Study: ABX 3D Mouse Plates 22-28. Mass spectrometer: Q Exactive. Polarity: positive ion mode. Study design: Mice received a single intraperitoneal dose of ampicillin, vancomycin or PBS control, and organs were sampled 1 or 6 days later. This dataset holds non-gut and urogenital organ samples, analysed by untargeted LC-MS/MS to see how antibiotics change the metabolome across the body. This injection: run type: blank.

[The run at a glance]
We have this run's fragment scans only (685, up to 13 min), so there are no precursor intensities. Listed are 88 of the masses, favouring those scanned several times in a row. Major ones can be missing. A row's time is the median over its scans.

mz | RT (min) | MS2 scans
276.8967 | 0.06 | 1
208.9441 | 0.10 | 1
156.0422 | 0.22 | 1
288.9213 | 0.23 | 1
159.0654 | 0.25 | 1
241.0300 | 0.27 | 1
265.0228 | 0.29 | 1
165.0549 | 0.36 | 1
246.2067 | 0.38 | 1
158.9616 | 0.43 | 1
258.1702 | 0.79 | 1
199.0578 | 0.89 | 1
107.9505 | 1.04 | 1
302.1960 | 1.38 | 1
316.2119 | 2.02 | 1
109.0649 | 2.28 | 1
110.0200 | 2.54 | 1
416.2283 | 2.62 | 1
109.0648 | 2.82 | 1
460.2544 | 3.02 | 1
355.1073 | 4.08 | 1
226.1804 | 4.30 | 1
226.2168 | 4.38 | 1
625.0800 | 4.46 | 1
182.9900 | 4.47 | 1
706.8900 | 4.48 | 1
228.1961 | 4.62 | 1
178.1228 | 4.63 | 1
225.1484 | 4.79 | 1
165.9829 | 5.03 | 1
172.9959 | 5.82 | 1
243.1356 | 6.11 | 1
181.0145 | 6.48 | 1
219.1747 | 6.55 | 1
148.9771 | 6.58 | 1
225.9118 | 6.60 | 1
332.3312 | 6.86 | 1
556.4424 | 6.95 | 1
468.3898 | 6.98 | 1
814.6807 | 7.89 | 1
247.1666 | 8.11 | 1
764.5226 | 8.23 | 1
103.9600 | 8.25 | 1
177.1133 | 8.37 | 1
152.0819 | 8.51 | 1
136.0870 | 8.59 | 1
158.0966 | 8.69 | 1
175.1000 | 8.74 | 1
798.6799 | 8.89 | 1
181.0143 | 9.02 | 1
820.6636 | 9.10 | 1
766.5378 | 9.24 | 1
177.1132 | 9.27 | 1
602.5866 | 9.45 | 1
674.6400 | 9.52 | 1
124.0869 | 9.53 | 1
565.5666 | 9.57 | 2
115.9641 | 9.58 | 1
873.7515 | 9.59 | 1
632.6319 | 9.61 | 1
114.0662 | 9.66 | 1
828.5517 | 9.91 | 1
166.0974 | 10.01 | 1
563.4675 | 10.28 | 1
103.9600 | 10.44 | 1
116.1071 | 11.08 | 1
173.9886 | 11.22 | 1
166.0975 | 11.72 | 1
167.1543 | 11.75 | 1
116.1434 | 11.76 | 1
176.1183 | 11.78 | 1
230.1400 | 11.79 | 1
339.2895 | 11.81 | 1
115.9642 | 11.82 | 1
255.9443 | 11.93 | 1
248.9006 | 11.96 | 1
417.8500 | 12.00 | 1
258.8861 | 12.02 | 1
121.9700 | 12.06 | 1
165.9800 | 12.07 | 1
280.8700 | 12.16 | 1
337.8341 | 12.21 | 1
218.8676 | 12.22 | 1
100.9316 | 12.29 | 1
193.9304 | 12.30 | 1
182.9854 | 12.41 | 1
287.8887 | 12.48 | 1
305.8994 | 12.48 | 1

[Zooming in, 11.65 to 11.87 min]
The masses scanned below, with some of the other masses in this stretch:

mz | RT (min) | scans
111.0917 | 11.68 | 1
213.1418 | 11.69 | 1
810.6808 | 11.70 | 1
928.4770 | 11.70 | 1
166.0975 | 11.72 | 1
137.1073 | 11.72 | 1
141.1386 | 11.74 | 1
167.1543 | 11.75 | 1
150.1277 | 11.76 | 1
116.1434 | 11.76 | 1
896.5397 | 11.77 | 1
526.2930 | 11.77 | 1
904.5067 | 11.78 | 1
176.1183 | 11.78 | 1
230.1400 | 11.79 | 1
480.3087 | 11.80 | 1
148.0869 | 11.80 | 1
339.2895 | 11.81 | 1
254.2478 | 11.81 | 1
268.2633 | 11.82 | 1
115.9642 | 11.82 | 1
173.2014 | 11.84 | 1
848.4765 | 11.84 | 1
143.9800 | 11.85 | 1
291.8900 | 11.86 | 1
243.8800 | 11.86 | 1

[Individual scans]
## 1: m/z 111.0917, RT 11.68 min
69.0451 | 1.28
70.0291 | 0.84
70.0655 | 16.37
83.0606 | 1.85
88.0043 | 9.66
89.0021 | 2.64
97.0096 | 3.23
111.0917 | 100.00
Composition C6H11N2+; not identified further. Confidence 1.00.
Assigned peaks:
  69.0451 C3H5N2+ (loss of C3H6)
  70.0655 C4H8N+ (loss of C2H3N)
  83.0606 C4H7N2+ (loss of C2H4)
  111.0917 precursor

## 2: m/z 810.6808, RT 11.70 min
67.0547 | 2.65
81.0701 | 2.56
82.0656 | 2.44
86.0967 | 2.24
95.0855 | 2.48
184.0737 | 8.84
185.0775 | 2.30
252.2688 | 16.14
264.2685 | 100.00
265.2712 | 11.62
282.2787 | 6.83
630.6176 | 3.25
Level 3: HexCer 18:1;O2/24:1 | C48H91NO8 | [M+H]+. Double-bond positions are not determined.
Assigned peaks:
  252.2688 C17H34N+
  264.2685 C18H34N+
  282.2787 C18H36NO+

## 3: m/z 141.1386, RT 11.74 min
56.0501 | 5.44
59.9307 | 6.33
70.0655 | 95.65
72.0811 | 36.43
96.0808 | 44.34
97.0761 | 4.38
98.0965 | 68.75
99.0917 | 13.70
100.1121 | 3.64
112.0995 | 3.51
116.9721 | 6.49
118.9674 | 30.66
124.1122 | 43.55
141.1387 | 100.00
Likely formula C8H16N2 ([M+H]+, ion C8H17N2+). Confidence 0.73.
Assigned peaks:
  56.0501 C3H6N+ (loss of C5H11N)
  70.0655 C4H8N+ (loss of C4H9N)
  72.0811 C4H10N+ (loss of C4H7N)
  96.0808 C6H10N+ (loss of C2H7N)
  97.0761 C5H9N2+ (loss of C3H8)
  98.0965 C6H12N+ (loss of C2H5N)
  99.0917 C5H11N2+ (loss of C3H6)
  124.1122 C8H14N+ (loss of NH3)
  141.1387 precursor

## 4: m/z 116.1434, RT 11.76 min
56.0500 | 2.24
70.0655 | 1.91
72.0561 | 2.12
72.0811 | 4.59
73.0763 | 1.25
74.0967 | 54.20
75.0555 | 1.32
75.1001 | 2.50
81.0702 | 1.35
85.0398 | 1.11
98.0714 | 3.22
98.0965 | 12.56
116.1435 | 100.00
Likely formula C7H17N ([M+H]+, ion C7H18N+). Confidence 0.97.
Ranked candidates for C7H17N [M+H]+:
  N,N-diethylpropan-2-amine, CCN(CC)C(C)C (0.10)
  CCCN(CC)CC (0.06)
  not listed (0.84)
Assigned peaks:
  72.0811 C4H10N+ (loss of C3H8)
  74.0967 C4H12N+ (loss of C3H6)
  116.1435 precursor

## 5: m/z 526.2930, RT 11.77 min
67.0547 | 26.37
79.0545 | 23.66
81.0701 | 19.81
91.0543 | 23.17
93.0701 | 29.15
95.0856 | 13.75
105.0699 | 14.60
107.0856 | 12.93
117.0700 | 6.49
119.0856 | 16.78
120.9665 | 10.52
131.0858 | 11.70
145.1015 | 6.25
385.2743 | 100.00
LPE 22:6, C27H44NO7P, [M+H]+; lysophosphatidylethanolamine by its class-specific fragments.
Assigned peaks:
  67.0547 C5H7+
  79.0545 C6H7+
  81.0701 C6H9+
  91.0543 C7H7+
  93.0701 C7H9+
  95.0856 C7H11+
  105.0699 C8H9+
  107.0856 C8H11+
  117.0700 C9H9+
  119.0856 C9H11+
  131.0858 C10H11+
  145.1015 C11H13+
  385.2743 C25H37O3+

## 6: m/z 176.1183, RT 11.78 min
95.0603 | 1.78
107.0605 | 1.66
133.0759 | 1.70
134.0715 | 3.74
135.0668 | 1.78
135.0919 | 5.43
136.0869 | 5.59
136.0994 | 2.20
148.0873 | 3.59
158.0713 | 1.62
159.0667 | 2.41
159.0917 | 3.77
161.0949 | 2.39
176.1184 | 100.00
Composition C10H14N3+; not identified further. Confidence 0.99.
Assigned peaks:
  95.0603 C5H7N2+ (loss of C5H7N)
  107.0605 C6H7N2+ (loss of C4H7N)
  133.0759 C8H9N2+ (loss of C2H5N)
  134.0715 C7H8N3+ (loss of C3H6)
  135.0919 C8H11N2+ (loss of C2H3N)
  136.0869 C7H10N3+ (loss of C3H4)
  136.0994 C8H12N2+•
  148.0873 C8H10N3+ (loss of C2H4)
  159.0917 C10H11N2+ (loss of NH3)
  161.0949 C9H11N3+•
  176.1184 precursor

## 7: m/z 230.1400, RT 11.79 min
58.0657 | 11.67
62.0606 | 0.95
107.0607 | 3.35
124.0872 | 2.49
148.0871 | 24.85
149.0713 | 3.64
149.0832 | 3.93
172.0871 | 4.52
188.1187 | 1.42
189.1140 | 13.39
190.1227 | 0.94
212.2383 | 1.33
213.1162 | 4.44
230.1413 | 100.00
Composition C12H16N5+; not identified further. Confidence 1.00.
Assigned peaks:
  58.0657 C3H8N+
  107.0607 C6H7N2+
  124.0872 C6H10N3+
  148.0871 C8H10N3+ (loss of C4H6N2)
  149.0832 C7H9N4+ (loss of C5H7N)
  172.0871 C10H10N3+ (loss of C2H6N2)
  188.1187 C11H14N3+ (loss of CH2N2)
  189.1140 C10H13N4+ (loss of C2H3N)
  230.1413 precursor

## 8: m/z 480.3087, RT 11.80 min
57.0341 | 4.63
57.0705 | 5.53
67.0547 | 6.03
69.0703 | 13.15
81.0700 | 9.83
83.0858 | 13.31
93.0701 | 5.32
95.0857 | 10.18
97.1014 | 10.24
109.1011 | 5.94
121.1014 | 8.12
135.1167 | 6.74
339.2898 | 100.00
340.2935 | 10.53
lysophosphatidylethanolamine; LPE 18:1; C23H46NO7P; [M+H]+.
Assigned peaks:
  57.0341 C3H5O+
  57.0705 C4H9+
  67.0547 C5H7+
  69.0703 C5H9+
  81.0700 C6H9+
  83.0858 C6H11+
  93.0701 C7H9+
  95.0857 C7H11+
  97.1014 C7H13+
  109.1011 C8H13+
  121.1014 C9H13+
  135.1167 C10H15+
  339.2898 C21H39O3+

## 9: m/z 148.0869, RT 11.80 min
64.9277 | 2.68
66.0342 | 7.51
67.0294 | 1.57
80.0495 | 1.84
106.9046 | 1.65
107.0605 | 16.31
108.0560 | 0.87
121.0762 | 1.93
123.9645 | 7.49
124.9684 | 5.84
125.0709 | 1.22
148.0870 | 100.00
Composition C8H10N3+; not identified further. Confidence 1.00.
Assigned peaks:
  66.0342 C4H4N+ (loss of C4H6N2)
  67.0294 C3H3N2+ (loss of C5H7N)
  80.0495 C5H6N+ (loss of C3H4N2)
  107.0605 C6H7N2+ (loss of C2H3N)
  108.0560 C5H6N3+ (loss of C3H4)
  121.0762 C7H9N2+ (loss of HCN)
  148.0870 precursor

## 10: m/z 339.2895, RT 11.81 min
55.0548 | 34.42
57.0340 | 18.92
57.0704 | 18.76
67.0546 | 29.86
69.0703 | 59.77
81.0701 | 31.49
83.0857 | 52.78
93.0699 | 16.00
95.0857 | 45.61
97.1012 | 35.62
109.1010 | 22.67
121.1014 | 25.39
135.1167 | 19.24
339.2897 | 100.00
Composition C21H39O3+; not identified further. Confidence 1.00.
Assigned peaks:
  55.0548 C4H7+
  57.0340 C3H5O+
  57.0704 C4H9+
  67.0546 C5H7+
  69.0703 C5H9+
  81.0701 C6H9+
  83.0857 C6H11+
  93.0699 C7H9+
  95.0857 C7H11+
  97.1012 C7H13+
  109.1010 C8H13+
  121.1014 C9H13+
  135.1167 C10H15+
  339.2897 precursor

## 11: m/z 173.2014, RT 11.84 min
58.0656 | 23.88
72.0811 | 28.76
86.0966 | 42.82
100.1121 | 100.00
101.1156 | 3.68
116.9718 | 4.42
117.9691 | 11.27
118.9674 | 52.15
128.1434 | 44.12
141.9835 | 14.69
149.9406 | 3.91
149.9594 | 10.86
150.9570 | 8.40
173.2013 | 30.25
Composition C10H25N2+; not identified further. Confidence 1.00.
Assigned peaks:
  58.0656 C3H8N+
  72.0811 C4H10N+
  86.0966 C5H12N+ (loss of C5H13N)
  100.1121 C6H14N+ (loss of C4H11N)
  128.1434 C8H18N+ (loss of C2H7N)
  173.2013 precursor

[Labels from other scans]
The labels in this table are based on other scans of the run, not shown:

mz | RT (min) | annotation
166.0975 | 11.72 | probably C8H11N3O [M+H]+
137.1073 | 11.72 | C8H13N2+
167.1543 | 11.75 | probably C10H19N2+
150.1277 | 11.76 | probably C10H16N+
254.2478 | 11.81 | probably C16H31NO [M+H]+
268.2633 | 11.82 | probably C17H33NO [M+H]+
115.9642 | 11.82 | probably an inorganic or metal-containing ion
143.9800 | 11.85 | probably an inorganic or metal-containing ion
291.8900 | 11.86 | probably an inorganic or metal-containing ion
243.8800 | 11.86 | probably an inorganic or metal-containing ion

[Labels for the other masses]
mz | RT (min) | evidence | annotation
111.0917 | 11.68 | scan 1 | C6H11N2+
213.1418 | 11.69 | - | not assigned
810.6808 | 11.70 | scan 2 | HexCer 18:1;O2/24:1, C48H91NO8 [M+H]+
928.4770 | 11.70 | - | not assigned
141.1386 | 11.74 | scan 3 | probably C8H16N2 [M+H]+
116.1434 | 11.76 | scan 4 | probably C7H17N [M+H]+
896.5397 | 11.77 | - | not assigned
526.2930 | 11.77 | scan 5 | LPE 22:6, C27H44NO7P [M+H]+
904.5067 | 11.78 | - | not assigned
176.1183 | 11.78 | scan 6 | C10H14N3+
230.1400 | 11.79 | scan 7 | C12H16N5+
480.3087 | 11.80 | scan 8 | LPE 18:1, C23H46NO7P [M+H]+
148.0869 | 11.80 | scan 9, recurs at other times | C8H10N3+ (perhaps background, or a peak's tail)
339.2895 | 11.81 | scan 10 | C21H39O3+
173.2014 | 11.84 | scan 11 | C10H25N2+
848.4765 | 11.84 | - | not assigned